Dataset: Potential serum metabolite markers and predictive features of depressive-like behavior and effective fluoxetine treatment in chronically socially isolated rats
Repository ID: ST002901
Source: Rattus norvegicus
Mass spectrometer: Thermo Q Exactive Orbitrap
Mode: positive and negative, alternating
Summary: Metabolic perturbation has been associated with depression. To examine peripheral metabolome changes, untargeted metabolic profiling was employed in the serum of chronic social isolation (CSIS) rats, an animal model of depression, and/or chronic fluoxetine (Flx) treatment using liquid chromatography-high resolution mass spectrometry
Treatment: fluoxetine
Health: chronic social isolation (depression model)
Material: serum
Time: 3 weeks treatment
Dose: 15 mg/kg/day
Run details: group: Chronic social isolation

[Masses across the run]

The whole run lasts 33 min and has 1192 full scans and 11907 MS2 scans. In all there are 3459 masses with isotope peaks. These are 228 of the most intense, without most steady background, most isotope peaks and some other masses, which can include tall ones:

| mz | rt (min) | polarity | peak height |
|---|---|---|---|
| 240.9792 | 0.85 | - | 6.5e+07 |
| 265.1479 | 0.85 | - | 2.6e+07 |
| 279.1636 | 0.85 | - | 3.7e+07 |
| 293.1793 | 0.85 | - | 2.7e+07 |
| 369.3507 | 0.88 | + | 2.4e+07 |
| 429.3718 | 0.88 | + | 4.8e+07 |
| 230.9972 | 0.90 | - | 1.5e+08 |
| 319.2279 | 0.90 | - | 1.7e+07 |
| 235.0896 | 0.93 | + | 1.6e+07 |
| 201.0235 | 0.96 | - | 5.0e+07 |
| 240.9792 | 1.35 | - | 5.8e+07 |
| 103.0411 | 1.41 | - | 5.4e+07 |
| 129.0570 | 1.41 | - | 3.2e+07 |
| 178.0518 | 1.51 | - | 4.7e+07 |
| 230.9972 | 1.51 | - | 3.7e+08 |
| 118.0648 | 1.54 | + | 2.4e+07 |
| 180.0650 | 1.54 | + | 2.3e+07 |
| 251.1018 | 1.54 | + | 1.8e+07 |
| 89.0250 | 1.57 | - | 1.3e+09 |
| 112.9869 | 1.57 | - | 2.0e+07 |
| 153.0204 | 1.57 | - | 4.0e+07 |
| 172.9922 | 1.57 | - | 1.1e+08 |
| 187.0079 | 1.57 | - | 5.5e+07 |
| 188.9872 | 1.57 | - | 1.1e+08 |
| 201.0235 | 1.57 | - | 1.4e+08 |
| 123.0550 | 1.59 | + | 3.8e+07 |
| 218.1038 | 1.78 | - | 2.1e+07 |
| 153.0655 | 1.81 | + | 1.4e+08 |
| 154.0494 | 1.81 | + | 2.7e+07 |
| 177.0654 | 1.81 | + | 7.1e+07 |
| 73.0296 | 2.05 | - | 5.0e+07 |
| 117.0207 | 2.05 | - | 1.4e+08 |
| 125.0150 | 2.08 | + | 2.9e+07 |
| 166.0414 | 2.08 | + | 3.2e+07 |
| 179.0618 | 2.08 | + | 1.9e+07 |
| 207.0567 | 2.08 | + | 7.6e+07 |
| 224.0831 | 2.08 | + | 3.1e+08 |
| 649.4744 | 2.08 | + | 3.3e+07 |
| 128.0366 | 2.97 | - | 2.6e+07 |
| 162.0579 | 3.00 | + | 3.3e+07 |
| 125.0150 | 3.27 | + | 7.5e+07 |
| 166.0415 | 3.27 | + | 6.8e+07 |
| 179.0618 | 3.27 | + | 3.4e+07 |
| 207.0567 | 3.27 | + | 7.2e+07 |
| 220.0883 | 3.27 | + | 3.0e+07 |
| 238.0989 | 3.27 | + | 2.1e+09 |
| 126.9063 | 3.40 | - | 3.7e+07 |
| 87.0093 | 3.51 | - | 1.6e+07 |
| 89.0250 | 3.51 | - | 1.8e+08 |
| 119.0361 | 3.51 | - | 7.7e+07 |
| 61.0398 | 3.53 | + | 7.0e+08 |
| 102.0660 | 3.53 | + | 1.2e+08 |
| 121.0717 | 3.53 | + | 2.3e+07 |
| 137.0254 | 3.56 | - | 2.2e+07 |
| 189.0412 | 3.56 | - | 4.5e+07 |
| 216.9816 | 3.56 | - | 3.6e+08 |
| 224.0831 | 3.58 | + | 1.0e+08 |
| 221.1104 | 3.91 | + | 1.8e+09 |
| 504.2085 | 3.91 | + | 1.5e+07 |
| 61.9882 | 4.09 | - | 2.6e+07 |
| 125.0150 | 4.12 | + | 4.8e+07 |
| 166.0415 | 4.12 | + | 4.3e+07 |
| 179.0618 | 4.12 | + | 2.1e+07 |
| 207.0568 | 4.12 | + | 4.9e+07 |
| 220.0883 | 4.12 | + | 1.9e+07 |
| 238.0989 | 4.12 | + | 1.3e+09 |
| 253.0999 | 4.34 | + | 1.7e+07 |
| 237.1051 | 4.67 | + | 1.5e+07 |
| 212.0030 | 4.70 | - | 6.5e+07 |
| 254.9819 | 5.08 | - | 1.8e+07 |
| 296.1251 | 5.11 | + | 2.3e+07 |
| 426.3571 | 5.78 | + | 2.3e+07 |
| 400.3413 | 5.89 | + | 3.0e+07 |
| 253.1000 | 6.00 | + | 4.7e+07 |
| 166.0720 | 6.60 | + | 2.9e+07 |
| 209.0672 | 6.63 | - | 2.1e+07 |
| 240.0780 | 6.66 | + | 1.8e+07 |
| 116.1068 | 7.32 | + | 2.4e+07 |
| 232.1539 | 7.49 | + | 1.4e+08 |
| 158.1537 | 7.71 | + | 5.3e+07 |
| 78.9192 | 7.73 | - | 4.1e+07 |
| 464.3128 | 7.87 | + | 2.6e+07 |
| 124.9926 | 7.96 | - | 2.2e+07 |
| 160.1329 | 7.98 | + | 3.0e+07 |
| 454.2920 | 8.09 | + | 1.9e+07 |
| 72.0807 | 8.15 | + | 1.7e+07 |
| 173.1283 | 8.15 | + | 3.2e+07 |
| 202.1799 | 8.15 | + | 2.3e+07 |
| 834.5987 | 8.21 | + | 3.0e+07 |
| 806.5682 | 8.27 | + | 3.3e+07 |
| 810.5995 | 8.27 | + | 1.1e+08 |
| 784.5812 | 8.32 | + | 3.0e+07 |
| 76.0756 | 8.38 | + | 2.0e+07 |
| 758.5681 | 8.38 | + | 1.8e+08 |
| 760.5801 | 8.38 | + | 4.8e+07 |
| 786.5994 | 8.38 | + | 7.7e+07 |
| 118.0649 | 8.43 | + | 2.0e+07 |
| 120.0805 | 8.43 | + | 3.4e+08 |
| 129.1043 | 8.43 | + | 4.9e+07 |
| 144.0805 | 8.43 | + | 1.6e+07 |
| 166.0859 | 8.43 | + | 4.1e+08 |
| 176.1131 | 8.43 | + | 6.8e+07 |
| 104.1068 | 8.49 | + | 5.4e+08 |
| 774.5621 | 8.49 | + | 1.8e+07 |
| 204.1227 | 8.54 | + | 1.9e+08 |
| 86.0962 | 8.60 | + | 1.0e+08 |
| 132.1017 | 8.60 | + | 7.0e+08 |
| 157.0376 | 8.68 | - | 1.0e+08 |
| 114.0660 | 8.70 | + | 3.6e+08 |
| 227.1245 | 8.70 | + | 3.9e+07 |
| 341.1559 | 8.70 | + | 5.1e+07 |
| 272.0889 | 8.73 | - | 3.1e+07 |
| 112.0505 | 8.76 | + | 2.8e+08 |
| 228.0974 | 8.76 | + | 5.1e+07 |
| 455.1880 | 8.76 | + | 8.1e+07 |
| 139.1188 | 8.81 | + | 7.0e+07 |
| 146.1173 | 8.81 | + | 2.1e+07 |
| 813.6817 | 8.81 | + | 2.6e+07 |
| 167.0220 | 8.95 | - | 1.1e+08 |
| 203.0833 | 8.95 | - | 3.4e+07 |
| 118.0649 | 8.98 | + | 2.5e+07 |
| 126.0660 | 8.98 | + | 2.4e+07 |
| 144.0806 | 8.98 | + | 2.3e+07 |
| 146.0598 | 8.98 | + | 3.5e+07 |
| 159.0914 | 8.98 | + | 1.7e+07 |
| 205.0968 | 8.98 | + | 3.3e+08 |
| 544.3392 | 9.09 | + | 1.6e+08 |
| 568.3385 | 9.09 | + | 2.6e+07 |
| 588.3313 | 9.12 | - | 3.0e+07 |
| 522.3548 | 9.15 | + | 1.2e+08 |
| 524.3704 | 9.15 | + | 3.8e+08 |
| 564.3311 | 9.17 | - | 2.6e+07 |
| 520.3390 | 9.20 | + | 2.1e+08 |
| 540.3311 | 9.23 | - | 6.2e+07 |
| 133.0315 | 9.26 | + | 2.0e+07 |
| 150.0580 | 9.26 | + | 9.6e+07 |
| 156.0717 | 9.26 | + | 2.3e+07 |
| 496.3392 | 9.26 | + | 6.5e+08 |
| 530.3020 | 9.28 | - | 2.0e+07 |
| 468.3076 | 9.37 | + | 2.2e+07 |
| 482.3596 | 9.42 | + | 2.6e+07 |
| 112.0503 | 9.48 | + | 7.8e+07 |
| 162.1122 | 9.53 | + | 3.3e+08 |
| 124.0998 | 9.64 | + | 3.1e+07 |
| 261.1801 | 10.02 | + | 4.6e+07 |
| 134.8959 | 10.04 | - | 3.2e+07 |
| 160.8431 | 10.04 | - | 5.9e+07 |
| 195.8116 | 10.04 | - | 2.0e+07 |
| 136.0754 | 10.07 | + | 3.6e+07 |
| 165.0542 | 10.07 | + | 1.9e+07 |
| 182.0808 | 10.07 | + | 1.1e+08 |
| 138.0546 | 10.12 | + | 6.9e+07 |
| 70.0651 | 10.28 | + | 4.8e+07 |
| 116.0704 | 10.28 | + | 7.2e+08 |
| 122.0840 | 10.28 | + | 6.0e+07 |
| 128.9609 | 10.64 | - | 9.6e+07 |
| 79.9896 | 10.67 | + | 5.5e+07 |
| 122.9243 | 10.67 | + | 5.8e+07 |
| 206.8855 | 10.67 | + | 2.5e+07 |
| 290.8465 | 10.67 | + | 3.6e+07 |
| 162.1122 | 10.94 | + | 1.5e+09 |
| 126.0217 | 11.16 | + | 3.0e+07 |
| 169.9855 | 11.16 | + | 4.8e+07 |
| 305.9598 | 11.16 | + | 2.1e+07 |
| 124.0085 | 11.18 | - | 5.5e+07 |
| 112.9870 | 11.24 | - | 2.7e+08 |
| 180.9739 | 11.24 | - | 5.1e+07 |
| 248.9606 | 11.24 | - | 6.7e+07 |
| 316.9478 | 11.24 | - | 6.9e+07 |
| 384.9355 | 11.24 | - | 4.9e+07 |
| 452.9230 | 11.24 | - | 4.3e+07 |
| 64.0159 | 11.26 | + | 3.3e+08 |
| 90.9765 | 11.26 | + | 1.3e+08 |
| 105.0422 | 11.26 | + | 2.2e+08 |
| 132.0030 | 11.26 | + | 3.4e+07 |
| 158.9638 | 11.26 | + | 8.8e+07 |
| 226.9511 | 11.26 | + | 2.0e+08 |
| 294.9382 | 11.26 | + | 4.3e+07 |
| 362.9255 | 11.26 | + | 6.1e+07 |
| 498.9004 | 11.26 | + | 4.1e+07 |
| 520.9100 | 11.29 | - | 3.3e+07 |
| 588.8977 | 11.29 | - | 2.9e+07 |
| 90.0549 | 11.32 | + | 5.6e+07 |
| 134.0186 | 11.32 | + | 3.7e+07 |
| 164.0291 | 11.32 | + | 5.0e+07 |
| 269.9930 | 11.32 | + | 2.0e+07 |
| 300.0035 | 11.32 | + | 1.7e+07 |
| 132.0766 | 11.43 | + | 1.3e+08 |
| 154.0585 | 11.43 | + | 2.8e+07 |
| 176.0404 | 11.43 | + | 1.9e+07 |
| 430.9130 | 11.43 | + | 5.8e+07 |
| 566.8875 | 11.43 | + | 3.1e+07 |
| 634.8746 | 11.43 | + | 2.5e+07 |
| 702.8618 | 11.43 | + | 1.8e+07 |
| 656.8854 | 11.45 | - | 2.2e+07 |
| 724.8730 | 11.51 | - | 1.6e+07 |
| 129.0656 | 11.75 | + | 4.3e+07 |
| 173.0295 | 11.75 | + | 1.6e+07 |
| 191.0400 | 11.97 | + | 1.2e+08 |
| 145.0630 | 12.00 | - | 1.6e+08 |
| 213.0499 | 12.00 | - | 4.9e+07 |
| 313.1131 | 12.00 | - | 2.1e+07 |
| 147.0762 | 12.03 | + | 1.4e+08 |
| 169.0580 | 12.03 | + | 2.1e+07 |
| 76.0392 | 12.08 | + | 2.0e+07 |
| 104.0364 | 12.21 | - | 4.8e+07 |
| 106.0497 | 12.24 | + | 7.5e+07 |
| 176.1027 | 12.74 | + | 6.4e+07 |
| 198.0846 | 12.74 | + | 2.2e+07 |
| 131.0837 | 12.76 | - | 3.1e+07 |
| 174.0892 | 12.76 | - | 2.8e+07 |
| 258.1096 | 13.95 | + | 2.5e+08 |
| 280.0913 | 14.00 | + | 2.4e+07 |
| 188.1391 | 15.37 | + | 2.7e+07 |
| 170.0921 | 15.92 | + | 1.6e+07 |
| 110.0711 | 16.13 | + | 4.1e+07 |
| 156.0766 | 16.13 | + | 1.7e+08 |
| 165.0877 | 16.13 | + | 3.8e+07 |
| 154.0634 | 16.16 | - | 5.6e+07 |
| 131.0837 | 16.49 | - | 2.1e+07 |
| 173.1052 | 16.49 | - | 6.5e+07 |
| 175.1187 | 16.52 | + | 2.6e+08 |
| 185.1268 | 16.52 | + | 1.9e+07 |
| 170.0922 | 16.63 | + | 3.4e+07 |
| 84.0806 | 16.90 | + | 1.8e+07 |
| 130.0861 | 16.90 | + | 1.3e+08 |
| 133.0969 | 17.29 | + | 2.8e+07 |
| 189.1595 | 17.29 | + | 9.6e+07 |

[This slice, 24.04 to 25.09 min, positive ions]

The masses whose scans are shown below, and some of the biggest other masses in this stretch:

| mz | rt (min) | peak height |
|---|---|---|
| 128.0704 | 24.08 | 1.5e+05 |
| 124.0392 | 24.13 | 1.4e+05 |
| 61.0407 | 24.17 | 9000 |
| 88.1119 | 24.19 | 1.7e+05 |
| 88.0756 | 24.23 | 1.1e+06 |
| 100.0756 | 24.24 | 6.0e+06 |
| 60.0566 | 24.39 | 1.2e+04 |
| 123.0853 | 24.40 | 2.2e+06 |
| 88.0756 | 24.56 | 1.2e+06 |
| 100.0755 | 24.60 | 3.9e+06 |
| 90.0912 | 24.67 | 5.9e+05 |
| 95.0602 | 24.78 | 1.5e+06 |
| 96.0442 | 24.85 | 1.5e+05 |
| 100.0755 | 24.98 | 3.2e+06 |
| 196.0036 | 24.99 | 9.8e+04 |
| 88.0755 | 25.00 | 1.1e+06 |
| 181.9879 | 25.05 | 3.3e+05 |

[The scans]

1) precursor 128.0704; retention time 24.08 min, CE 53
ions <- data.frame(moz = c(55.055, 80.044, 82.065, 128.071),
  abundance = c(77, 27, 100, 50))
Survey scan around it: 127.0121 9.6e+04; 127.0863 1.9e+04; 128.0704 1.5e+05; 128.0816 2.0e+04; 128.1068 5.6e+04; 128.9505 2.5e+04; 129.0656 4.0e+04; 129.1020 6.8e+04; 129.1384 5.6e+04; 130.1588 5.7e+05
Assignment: C6H10NO2+; most likely C6H9NO2 as [M+H]+. No structure assigned.
Candidates for C6H9NO2 [M+H]+, with the chance of each:
2,3,4,5-tetrahydropyridine-2-carboxylic acid, O=C(O)C1CCCC=N1 24%
4-Methylene-proline, C=C1CNC(C(=O)O)C1 9%
3-azabicyclo[3.1.0]hexane-2-carboxylic acid, O=C(O)C1NCC2CC21 6%
something else 61%
Peak formulas, by exact mass:
128.071 precursor
82.065 C5H8N+
55.055 C4H7+

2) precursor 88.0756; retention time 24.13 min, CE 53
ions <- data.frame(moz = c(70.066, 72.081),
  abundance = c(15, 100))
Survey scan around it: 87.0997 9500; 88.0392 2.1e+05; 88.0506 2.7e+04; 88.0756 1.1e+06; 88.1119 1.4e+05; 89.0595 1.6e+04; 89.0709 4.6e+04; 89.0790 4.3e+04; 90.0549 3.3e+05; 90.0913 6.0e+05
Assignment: C4H10NO+; most likely C4H9NO as [M+H]+. No structure assigned.

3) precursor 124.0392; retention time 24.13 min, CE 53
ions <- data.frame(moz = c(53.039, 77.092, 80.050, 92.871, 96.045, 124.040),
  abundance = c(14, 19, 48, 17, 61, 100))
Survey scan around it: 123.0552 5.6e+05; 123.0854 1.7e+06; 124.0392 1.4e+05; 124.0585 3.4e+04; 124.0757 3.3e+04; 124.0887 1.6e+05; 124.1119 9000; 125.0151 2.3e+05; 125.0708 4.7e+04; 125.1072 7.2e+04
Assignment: C6H6NO2+; most likely C6H5NO2 as [M+H]+. No structure assigned.
Candidates for C6H5NO2 [M+H]+, with the chance of each:
nicotinic acid, O=C(O)c1cccnc1 47%
Isonicotinic acid, O=C(O)c1ccncc1 27%
something else 26%
Peak formulas, by exact mass:
124.040 precursor
96.045 C5H6NO+
80.050 C5H6N+
53.039 C4H5+

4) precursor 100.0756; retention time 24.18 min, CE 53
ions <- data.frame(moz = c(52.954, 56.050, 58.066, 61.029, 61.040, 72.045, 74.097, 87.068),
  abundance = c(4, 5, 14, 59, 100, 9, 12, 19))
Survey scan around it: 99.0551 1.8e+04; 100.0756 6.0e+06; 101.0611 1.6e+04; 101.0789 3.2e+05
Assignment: Ion formula C5H10NO+; adduct and structure open. Some main peaks are unassigned, so the spectrum may be mixed.

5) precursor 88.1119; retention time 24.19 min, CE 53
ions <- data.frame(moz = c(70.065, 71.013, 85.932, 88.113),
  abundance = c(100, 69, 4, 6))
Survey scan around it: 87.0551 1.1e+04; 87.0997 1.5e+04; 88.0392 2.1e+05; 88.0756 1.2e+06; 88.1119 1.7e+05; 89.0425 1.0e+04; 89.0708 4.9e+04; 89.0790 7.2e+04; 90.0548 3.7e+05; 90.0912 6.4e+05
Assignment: Ion formula C5H14N+; adduct and structure open. The spectrum may be mixed.

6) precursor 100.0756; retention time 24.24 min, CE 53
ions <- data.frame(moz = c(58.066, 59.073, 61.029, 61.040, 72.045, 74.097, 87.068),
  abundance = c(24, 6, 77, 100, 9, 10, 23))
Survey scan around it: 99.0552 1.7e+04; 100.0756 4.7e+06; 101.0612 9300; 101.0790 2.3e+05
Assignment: Ion formula C5H10NO+; adduct and structure open. Some main peaks are unassigned, so the spectrum may be mixed.

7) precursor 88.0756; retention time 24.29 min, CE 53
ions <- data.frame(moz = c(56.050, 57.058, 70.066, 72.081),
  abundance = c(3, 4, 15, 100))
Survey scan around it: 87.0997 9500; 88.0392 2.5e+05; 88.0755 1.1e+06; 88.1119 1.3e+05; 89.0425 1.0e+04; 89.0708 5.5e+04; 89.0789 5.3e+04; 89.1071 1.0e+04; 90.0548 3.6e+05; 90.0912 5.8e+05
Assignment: C4H10NO+; most likely C4H9NO as [M+H]+. No structure assigned.

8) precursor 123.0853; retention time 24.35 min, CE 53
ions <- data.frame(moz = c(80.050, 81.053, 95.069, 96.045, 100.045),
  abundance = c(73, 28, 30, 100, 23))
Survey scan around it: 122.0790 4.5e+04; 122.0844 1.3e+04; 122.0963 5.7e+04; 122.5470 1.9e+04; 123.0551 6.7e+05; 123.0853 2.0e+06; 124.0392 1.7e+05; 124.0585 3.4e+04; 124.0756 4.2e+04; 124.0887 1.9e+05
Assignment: No confident formula. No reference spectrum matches.

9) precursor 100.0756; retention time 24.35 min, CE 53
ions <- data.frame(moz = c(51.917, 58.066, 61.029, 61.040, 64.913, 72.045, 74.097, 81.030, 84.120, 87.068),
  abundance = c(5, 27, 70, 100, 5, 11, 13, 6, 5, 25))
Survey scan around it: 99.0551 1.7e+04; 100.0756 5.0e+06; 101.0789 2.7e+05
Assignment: Tentative composition C5H10NO+. This scan alone may not settle the call. Some main peaks are unassigned, so the spectrum may be mixed.

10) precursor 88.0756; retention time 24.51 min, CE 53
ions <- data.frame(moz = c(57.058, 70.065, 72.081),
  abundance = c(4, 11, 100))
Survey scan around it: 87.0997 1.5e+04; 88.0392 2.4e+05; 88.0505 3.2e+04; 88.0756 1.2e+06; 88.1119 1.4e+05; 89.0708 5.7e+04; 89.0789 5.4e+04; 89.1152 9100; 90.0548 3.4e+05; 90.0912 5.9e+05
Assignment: C4H10NO+; most likely C4H9NO as [M+H]+. No structure assigned.

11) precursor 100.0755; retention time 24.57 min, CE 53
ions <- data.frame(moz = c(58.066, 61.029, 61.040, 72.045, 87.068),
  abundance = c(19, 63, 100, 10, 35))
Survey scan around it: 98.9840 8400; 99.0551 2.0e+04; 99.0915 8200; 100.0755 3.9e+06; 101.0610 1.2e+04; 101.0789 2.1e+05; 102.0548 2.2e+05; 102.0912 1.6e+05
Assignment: Ion formula C5H10NO+; adduct and structure open. Some main peaks are unassigned, so the spectrum may be mixed.

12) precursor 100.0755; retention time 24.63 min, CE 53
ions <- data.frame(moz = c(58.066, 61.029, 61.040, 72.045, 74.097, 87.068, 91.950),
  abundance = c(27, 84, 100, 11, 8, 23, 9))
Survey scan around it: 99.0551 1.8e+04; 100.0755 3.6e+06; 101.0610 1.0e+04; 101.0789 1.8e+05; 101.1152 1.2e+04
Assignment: Tentative composition C5H10NO+. This scan alone may not settle the call. Some main peaks are unassigned, so the spectrum may be mixed.

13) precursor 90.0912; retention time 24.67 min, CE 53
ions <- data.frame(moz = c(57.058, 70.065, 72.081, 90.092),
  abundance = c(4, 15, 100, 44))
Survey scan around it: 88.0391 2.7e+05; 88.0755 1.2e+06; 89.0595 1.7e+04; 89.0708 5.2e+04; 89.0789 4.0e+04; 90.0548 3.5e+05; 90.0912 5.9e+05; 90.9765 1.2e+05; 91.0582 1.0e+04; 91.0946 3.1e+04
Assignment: [M+H]+ of C4H11NO; a weak lead is Dimethylethanolamine, CN(C)CCO or something close to it. Class: Organonitrogen compounds.
Candidates for C4H11NO [M+H]+, with the chance of each:
Dimethylethanolamine, CN(C)CCO 45%
something else 55%
Peak formulas, by exact mass:
90.092 precursor
72.081 C4H10N+

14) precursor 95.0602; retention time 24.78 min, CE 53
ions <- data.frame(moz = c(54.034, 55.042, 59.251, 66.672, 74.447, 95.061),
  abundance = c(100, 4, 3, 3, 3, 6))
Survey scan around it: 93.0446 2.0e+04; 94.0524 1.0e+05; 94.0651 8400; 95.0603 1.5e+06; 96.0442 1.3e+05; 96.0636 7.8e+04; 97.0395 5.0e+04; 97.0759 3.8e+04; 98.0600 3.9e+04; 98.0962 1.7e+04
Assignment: Ion formula C5H7N2+; adduct and structure open.
Peak formulas, by exact mass:
95.061 precursor
54.034 C3H4N+

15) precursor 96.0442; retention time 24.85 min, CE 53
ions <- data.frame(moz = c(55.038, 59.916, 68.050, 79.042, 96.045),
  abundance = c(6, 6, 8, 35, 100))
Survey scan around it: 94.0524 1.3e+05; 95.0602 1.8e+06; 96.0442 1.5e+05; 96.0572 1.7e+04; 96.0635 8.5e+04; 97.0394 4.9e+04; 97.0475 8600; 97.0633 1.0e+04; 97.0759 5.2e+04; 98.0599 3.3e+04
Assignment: Ion formula C5H6NO+; adduct and structure open. May be an in-source fragment.
Peak formulas, by exact mass:
96.045 precursor
79.042 C5H5N+•
68.050 C4H6N+

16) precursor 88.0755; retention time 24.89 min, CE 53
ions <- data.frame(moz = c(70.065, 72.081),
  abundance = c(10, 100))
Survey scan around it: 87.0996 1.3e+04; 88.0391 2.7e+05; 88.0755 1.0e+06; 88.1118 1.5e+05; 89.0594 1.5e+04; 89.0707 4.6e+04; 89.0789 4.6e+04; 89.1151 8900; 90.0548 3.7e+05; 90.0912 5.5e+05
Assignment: Ion formula C4H10NO+; adduct and structure open.

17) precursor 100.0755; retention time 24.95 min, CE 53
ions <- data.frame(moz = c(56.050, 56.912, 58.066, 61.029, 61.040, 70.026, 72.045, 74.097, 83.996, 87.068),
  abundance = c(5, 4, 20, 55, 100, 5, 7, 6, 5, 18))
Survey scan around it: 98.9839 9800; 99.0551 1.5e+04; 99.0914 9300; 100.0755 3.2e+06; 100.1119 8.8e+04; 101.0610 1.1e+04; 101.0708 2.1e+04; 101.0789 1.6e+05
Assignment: Tentative composition C5H10NO+. This scan alone may not settle the call. Some main peaks are unassigned, so the spectrum may be mixed.

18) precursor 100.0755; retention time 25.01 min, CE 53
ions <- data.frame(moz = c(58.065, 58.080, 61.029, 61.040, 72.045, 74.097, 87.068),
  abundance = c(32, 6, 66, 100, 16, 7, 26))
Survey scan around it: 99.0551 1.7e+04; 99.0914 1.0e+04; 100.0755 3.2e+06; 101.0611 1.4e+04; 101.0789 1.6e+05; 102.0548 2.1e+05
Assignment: Ion formula C5H10NO+; adduct and structure open. Some main peaks are unassigned, so the spectrum may be mixed.

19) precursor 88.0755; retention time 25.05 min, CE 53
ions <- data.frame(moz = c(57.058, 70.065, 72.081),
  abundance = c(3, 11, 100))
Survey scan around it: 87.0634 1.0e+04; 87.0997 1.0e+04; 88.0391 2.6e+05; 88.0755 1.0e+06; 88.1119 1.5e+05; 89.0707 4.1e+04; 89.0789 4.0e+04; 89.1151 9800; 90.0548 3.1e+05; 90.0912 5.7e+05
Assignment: C4H10NO+; most likely C4H9NO as [M+H]+. No structure assigned.

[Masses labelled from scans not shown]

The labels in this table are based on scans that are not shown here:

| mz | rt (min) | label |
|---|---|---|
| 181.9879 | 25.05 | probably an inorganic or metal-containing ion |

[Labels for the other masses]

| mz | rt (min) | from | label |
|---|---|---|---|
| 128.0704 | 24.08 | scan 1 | probably C6H9NO2 [M+H]+ |
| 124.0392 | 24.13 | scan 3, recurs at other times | probably C6H5NO2 [M+H]+ (perhaps background, or a peak's tail) |
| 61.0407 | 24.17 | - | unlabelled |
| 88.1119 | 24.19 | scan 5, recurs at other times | probably C5H14N+ (the spectrum may be mixed) (perhaps background, or a peak's tail) |
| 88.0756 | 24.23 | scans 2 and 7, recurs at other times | probably C4H9NO [M+H]+ (perhaps background, or a peak's tail) |
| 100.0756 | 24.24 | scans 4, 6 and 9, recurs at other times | probably C5H10NO+ (the spectrum may be mixed) (perhaps background, or a peak's tail) |
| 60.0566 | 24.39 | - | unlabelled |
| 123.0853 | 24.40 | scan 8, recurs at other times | unlabelled (perhaps background, or a peak's tail) |
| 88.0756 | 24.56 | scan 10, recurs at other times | probably C4H9NO [M+H]+ (perhaps background, or a peak's tail) |
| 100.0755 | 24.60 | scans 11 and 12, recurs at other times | probably C5H10NO+ (the spectrum may be mixed) (perhaps background, or a peak's tail) |
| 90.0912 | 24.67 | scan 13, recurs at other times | tentatively Dimethylethanolamine or an isomer, C4H11NO [M+H]+ (perhaps background, or a peak's tail) |
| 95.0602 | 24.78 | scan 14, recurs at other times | C5H7N2+ (perhaps background, or a peak's tail) |
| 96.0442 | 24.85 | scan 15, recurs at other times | C5H6NO+ (perhaps background, or a peak's tail) |
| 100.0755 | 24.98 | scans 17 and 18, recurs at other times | tentatively C5H10NO+ (the spectrum may be mixed) (perhaps background, or a peak's tail) |
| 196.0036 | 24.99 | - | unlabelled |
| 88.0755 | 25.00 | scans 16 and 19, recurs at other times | probably C4H9NO [M+H]+ (perhaps background, or a peak's tail) |